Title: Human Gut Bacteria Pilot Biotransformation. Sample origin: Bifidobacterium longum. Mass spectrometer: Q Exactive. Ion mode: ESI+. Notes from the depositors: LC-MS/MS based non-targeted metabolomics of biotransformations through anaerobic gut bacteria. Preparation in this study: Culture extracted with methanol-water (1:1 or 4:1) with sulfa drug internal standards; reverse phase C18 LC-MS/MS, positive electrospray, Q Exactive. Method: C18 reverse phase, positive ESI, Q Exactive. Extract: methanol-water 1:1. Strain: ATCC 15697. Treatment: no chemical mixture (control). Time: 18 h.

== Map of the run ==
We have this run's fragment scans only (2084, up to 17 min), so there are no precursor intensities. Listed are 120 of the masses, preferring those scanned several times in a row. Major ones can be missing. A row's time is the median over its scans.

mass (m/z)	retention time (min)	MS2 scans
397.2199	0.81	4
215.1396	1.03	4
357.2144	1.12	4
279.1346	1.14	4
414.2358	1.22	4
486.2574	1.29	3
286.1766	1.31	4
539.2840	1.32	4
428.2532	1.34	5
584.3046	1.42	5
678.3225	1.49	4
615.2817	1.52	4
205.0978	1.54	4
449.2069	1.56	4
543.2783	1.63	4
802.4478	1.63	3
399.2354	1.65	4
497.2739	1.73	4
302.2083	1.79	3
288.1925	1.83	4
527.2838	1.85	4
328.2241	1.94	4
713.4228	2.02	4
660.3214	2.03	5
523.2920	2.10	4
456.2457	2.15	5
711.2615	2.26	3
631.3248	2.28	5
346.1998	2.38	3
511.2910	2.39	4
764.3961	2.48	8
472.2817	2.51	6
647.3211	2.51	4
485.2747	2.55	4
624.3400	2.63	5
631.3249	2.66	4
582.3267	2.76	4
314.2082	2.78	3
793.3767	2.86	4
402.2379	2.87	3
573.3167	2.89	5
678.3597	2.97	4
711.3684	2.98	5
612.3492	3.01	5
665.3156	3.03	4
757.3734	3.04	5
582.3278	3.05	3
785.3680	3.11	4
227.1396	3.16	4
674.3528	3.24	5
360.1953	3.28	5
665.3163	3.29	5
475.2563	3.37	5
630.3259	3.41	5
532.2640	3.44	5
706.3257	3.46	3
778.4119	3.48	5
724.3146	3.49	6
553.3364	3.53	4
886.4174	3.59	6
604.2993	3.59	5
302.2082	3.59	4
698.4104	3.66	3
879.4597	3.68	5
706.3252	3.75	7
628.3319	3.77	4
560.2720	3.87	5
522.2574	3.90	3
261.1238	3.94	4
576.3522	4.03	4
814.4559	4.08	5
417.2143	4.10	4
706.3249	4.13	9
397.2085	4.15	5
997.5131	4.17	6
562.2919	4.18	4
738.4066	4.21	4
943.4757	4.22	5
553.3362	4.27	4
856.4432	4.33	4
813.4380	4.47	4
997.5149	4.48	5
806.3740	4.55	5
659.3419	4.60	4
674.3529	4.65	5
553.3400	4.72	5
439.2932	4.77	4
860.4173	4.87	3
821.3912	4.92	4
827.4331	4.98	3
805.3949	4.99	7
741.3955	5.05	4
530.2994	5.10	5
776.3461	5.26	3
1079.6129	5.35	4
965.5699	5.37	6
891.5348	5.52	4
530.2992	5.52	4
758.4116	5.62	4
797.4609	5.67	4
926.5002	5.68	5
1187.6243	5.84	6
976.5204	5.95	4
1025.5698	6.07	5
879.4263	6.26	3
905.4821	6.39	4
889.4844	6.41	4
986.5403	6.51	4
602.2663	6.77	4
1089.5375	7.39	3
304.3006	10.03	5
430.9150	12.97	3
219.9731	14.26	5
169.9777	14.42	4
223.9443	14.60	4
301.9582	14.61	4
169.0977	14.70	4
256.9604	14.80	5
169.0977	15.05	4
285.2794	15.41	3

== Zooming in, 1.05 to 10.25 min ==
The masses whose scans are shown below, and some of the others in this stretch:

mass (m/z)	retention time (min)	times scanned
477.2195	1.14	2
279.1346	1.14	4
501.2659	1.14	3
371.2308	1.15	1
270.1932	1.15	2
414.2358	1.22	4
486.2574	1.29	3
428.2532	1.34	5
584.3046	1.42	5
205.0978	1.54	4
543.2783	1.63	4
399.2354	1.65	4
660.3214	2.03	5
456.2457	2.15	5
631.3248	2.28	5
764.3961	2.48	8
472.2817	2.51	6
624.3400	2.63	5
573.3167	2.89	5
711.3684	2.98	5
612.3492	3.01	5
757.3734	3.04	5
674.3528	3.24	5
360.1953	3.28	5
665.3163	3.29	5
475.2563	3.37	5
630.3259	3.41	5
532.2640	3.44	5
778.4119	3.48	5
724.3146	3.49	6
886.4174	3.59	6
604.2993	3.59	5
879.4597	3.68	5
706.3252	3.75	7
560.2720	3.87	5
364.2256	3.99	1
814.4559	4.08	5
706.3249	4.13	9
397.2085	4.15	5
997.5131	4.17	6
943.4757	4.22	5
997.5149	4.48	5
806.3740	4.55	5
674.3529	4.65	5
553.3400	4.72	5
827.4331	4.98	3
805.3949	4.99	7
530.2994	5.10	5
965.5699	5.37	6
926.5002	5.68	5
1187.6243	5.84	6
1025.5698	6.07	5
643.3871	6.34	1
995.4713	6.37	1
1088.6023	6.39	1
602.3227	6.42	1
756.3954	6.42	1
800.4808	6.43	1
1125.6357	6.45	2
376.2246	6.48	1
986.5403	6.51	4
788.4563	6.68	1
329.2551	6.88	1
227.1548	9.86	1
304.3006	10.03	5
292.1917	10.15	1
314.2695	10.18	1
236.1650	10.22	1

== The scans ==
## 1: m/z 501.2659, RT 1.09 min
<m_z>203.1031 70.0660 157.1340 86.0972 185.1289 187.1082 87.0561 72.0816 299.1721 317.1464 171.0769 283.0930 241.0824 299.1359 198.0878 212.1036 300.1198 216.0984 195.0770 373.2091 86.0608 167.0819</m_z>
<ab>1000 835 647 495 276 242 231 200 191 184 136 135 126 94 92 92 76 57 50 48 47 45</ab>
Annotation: Peaks explained: 203.1031 C8H15N2O4+, 157.1340 C8H17N2O+, 86.0972 C5H12N+, 70.0660 C4H8N+. C21H37N6O8+; most likely C21H36N6O8 as [M+H]+. No structure assigned. Estimated probability 1.00. Likely class: Polypeptides.
Structure candidates for C21H36N6O8 [M+H]+, most likely first: CC(C)CC(NC(=O)C(C)N)C(=O)NC(CC(N)=O)C(=O)N1CCCC1C(=O)NC(CO)C(=O)O (in silico): 16%; CC(C)CC(NC(=O)C(C)N)C(=O)NC(CC(N)=O)C(=O)NC(CO)C(=O)N1CCCC1C(=O)O: 3%; not listed: 81%

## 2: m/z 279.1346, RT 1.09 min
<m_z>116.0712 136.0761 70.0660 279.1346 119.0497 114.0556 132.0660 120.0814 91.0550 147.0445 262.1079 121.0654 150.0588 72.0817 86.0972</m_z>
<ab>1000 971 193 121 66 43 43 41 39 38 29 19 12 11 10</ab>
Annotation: Level 2: tyrosyl-proline | C14H18N2O4 | [M+H]+ | NC(Cc1ccc(O)cc1)C(=O)N1CCCC1C(=O)O. Class: Carboxylic acids and derivatives.

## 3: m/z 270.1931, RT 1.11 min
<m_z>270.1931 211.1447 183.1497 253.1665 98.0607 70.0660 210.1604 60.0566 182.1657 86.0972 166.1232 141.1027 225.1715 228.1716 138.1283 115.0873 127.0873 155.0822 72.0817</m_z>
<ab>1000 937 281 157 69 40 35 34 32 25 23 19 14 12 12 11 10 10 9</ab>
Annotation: C12H24N5O2+; most likely C12H23N5O2 as [M+H]+. No structure assigned. Estimated probability 0.98. Likely class: Carboxylic acids and derivatives.
Structure candidates for C12H23N5O2 [M+H]+, most likely first: cyclo(L-Leu-Arg), CC(C)CC1NC(=O)C(CCCNC(=N)N)NC1=O: 44%; CCC(C)C1NC(=O)C(CCCNC(=N)N)NC1=O (in silico): 7%; not listed: 49%

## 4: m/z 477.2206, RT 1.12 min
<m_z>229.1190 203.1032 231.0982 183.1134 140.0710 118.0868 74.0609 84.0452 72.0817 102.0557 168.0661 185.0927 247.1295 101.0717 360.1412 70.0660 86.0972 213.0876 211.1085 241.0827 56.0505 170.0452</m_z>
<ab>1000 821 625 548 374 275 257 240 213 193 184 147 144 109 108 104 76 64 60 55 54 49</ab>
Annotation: C19H33N4O10+; most likely C19H32N4O10 as [M+H]+. No structure assigned. Estimated probability 1.00. Likely class: Polypeptides.
Structure candidates for C19H32N4O10 [M+H]+, most likely first: CC(C)C(NC(=O)C(CCC(=O)O)NC(=O)C(CCC(=O)O)NC(=O)C(N)C(C)O)C(=O)O (in silico): 16%; not listed: 84%

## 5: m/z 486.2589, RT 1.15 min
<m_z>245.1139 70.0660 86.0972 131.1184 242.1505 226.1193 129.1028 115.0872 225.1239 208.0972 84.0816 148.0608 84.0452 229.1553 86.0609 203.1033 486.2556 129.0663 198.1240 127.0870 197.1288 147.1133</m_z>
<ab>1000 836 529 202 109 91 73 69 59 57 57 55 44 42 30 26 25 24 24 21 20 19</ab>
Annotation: Composition C21H36N5O8+; not identified further. Estimated probability 1.00.

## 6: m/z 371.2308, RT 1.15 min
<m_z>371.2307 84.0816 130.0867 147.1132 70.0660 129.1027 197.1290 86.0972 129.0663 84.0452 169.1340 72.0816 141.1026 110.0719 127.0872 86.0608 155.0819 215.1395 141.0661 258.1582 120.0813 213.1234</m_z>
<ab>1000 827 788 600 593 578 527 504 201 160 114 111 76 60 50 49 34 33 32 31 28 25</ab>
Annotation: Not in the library, but it fragments like PyroGlu-Pro-Lys (NCCCCC(NC(=O)C1CCCN1C(=O)C1CCC(=O)N1)C(=O)O) offset by +16.0313 = +CH4. Likely C17H30N4O5, observed as [M+H]+. Treat the relationship as a lead only.

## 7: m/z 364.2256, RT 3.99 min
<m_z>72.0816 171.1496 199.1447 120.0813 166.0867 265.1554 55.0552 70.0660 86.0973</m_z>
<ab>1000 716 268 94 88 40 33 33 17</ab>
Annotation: [M+H]+ of C19H29N3O4; probably Val-Val-Phe, CC(C)C(N)C(=O)NC(C(=O)NC(Cc1ccccc1)C(=O)O)C(C)C or a near isomer. Estimated probability 0.76. Likely class: Polypeptides.

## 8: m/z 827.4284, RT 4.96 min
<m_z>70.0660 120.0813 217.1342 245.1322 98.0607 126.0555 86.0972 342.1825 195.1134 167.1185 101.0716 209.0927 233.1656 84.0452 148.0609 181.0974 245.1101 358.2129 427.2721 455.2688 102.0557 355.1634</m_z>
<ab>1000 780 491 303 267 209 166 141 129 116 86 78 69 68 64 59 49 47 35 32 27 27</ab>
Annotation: C40H59N8O11+; most likely C40H58N8O11 as [M+H]+. No structure assigned. This scan alone may not settle the call. Estimated probability 0.82.

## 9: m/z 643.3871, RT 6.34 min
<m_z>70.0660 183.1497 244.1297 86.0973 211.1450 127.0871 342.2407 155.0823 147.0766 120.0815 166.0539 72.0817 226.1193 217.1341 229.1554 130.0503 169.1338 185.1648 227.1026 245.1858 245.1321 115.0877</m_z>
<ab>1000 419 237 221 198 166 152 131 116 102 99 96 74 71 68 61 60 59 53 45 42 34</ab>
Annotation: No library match. No formula scored well. Small ions: 155.0823 C7H11N2O2+, 147.0766 C5H11N2O3+, 127.0871 C6H11N2O+, 120.0815 C8H10N+, 86.0973 C5H12N+. Possible markers: 86.0973 (leucine or isoleucine immonium).

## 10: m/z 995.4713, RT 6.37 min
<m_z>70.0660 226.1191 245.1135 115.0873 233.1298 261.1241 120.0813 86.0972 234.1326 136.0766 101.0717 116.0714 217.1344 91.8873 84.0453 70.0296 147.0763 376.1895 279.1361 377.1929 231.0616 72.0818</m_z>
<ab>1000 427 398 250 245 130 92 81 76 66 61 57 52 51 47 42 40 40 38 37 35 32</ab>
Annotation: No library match. No formula scored well. Small ions: 136.0766 C8H10NO+, 120.0813 C8H10N+, 115.0873 C5H11N2O+, 101.0717 C4H9N2O+, 86.0972 C5H12N+.

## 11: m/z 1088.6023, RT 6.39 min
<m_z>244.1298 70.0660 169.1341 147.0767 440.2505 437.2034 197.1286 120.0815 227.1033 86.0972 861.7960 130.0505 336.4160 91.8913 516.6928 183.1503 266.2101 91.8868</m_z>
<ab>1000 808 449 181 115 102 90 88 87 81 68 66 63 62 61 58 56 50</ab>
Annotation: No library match. No formula scored well. Small ions: 169.1341 C9H17N2O+, 147.0767 C5H11N2O3+, 130.0505 C5H8NO3+, 120.0815 C8H10N+, 86.0972 C5H12N+.

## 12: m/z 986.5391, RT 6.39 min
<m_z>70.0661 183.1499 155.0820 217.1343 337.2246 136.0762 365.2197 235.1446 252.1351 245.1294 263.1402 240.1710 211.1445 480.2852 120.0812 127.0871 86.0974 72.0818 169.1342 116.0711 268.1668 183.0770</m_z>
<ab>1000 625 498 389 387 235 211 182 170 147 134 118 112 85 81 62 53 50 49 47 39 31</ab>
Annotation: Fragment formulas: 183.1499 C10H19N2O+, 70.0661 C4H8N+. Tentatively CCC(C)C(NC(=O)C1CCCN1C(=O)CNC(=O)C1CCCN1C(=O)C(Cc1ccccc1)NC(=O)C1CCCN1C(=O)C(Cc1ccc(O)cc1)NC(=O)C(N)C(C)C)C(=O)N1CCCC1C(=O)O or a related isomer (C51H71N9O11, [M+H]+). Estimated probability 0.52.
Structure candidates for C51H71N9O11 [M+H]+, most likely first: CCC(C)C(NC(=O)C1CCCN1C(=O)CNC(=O)C1CCCN1C(=O)C(Cc1ccccc1)NC(=O)C1CCCN1C(=O)C(Cc1ccc(O)cc1)NC(=O)C(N)C(C)C)C(=O)N1CCCC1C(=O)O: 35%; not listed: 65%

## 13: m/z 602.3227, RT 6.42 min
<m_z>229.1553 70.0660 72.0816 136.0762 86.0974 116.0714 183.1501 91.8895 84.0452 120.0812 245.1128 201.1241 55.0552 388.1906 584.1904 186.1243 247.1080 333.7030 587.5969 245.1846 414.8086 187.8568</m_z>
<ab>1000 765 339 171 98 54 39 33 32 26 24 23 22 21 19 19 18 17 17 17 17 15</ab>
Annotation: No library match. No formula scored well. Small ions: 136.0762 C8H10NO+, 116.0714 C5H10NO2+, 72.0816 C4H10N+. Possible markers: 136.0762 (tyrosine immonium).

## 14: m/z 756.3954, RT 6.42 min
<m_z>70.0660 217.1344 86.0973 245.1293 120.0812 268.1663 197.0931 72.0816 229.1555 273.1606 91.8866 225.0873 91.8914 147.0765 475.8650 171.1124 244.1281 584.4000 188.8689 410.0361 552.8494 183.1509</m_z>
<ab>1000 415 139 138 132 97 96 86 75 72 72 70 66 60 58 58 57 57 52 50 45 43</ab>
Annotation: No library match. No formula scored well. Small ions: 147.0765 C5H11N2O3+, 120.0812 C8H10N+, 86.0973 C5H12N+, 72.0816 C4H10N+.

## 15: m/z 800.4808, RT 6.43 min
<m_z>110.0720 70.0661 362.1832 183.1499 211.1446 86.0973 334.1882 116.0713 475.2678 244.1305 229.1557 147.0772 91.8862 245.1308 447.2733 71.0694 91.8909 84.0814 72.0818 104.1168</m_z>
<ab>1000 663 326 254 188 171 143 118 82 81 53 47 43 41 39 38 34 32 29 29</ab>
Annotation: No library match. No formula scored well. Small ions: 116.0713 C5H10NO2+, 110.0720 C5H8N3+, 86.0973 C5H12N+. Possible markers: 110.0720 (histidine immonium), 86.0973 (leucine or isoleucine immonium).

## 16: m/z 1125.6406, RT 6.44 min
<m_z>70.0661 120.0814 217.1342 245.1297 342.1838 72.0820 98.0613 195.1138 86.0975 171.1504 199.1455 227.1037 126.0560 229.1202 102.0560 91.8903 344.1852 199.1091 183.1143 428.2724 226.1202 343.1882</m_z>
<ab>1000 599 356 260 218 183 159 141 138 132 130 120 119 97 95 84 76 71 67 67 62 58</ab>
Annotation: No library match. No formula scored well. Small ions: 171.1504 C9H19N2O+, 126.0560 C6H8NO2+, 120.0814 C8H10N+. Possible markers: 120.0814 (phenylalanine immonium).

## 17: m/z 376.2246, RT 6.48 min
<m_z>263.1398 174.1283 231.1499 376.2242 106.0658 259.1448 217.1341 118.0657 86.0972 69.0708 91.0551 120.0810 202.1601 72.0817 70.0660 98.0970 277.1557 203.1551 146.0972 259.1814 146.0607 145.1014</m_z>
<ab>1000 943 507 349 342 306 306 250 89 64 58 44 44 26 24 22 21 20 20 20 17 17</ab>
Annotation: Ion formula probably C20H30N3O4+. Estimated probability 0.88. Likely class: Carboxylic acids and derivatives.

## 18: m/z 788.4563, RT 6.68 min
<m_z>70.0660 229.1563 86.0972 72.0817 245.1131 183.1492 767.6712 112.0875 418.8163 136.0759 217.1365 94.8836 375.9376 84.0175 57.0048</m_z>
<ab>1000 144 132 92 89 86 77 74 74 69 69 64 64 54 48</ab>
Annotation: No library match. No formula scored well. Small ions: 136.0759 C8H10NO+, 112.0875 C5H10N3+, 86.0972 C5H12N+.

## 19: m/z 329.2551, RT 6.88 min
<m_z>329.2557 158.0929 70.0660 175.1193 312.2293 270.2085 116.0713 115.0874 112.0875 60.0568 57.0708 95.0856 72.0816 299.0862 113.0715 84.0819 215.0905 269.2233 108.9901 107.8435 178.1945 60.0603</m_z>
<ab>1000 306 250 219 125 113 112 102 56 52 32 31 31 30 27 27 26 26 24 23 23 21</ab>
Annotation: Tentatively C10:0 N-Acyl Arginine, CCCCCCCCCC(=O)NC(CCCNC(=N)N)C(=O)O or a related isomer (C16H32N4O3, [M+H]+). This structure is predicted, not taken from a compound database. Estimated probability 0.78. Likely class: Carboxylic acids and derivatives.

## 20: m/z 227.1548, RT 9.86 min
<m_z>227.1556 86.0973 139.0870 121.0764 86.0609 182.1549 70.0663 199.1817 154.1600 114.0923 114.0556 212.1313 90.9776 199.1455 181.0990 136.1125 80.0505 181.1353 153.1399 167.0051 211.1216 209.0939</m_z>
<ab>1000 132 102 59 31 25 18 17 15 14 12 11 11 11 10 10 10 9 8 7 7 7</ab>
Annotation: Ion formula probably C15H19N2+. This spectrum alone may not be enough to confirm it. Estimated probability 0.75.

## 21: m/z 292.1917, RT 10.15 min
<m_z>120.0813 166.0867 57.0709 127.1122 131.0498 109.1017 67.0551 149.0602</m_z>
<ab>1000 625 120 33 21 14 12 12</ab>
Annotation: Putatively Phe-C8:0 (C17H25NO3, [M+H]+): CCCCCCCC(=O)NC(Cc1ccccc1)C(=O)O

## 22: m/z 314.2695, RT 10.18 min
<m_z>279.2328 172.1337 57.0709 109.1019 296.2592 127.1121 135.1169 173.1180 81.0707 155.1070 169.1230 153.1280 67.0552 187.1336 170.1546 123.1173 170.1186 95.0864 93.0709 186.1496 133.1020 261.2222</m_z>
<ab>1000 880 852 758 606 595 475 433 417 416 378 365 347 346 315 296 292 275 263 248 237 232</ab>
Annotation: Assigned ions: 279.2328 C18H31O2+, 172.1337 C9H18NO2+, 57.0709 C4H9+. Composition C18H36NO3+; not identified further. Estimated probability 1.00. Likely class: Fatty Acyls.

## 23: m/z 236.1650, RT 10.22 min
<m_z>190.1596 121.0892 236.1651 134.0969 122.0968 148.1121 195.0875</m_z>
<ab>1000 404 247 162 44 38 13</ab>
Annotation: C14H22NO2+; most likely C14H21NO2 as [M+H]+. No structure assigned. Estimated probability 1.00. Likely class: Carboxylic acids and derivatives.
Structure candidates for C14H21NO2 [M+H]+, most likely first: 2-(2,6-dimethylanilino)-4-methylpentanoic acid, Cc1cccc(C)c1NC(CC(C)C)C(=O)O: 11%; 2-(3,5-dimethylanilino)-4-methylpentanoic acid, Cc1cc(C)cc(NC(CC(C)C)C(=O)O)c1: 6%; not listed: 83%

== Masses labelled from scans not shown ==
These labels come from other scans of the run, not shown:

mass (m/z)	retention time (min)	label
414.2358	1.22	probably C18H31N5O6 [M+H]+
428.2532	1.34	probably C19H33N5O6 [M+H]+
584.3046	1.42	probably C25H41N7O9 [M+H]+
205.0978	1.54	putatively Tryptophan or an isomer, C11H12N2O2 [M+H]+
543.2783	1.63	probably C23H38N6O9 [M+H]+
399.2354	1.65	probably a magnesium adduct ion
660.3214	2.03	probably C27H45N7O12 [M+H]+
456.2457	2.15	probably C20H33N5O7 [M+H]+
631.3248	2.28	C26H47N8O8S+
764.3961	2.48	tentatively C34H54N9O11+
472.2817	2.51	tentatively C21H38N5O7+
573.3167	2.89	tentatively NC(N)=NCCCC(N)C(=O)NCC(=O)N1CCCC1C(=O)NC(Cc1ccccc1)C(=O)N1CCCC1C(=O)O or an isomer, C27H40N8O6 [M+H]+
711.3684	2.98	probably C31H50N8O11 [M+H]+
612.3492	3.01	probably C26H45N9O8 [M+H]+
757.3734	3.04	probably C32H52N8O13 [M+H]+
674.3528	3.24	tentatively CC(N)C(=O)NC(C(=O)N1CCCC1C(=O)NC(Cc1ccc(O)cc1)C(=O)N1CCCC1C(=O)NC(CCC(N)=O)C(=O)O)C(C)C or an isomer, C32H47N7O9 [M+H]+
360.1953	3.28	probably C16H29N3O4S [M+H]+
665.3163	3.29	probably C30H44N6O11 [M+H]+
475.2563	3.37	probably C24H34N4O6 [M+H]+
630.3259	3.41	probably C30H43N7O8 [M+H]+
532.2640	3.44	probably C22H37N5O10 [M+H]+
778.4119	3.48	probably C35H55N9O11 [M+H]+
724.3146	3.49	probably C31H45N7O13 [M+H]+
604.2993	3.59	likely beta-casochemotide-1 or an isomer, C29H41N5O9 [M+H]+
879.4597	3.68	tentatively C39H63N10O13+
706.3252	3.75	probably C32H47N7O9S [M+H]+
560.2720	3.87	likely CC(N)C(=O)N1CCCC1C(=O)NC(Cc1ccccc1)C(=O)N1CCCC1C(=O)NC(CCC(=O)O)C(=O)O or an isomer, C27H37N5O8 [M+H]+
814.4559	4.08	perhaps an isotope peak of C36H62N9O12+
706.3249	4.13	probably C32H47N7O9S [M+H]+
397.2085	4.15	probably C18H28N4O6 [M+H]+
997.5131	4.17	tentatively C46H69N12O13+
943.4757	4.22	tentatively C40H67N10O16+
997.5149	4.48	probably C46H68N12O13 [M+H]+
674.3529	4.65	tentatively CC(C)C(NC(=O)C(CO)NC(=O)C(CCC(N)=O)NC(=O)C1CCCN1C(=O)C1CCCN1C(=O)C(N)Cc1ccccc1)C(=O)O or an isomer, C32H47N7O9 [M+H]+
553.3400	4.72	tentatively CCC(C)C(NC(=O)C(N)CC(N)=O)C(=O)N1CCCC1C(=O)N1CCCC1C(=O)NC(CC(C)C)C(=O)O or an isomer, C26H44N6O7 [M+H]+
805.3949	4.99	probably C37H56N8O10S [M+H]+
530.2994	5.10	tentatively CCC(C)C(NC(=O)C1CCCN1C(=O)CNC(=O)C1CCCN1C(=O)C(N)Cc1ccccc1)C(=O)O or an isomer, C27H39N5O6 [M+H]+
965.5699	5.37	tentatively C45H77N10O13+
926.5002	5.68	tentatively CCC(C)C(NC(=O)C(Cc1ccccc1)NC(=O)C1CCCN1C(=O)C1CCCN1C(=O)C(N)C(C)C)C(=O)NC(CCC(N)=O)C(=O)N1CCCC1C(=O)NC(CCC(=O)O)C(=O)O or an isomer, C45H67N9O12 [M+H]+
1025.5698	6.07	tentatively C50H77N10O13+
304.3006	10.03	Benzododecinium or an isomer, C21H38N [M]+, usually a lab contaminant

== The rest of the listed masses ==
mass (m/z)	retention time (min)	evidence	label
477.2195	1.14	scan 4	probably C19H32N4O10 [M+H]+
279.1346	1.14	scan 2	putatively tyrosyl-proline, C14H18N2O4 [M+H]+
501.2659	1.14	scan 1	probably C21H36N6O8 [M+H]+
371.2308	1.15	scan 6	probably C17H30N4O5 [M+H]+
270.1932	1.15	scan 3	probably C12H23N5O2 [M+H]+
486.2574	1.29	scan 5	C21H36N5O8+
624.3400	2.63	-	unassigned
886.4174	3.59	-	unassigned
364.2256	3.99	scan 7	likely Val-Val-Phe or an isomer, C19H29N3O4 [M+H]+
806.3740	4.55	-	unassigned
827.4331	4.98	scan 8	probably C40H58N8O11 [M+H]+
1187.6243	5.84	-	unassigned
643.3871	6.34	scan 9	unassigned
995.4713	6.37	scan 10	unassigned
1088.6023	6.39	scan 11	unassigned
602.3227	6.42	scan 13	unassigned
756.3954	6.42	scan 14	unassigned
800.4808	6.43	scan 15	unassigned
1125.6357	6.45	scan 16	unassigned
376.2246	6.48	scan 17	tentatively C20H30N3O4+
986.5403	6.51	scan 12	tentatively CCC(C)C(NC(=O)C1CCCN1C(=O)CNC(=O)C1CCCN1C(=O)C(Cc1ccccc1)NC(=O)C1CCCN1C(=O)C(Cc1ccc(O)cc1)NC(=O)C(N)C(C)C)C(=O)N1CCCC1C(=O)O or an isomer, C51H71N9O11 [M+H]+
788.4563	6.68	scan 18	unassigned
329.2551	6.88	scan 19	tentatively C10:0 N-Acyl Arginine or an isomer, C16H32N4O3 [M+H]+
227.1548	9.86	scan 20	tentatively C15H19N2+
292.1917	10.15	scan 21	putatively Phe-C8:0, C17H25NO3 [M+H]+
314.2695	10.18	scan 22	C18H36NO3+
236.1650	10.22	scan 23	probably C14H21NO2 [M+H]+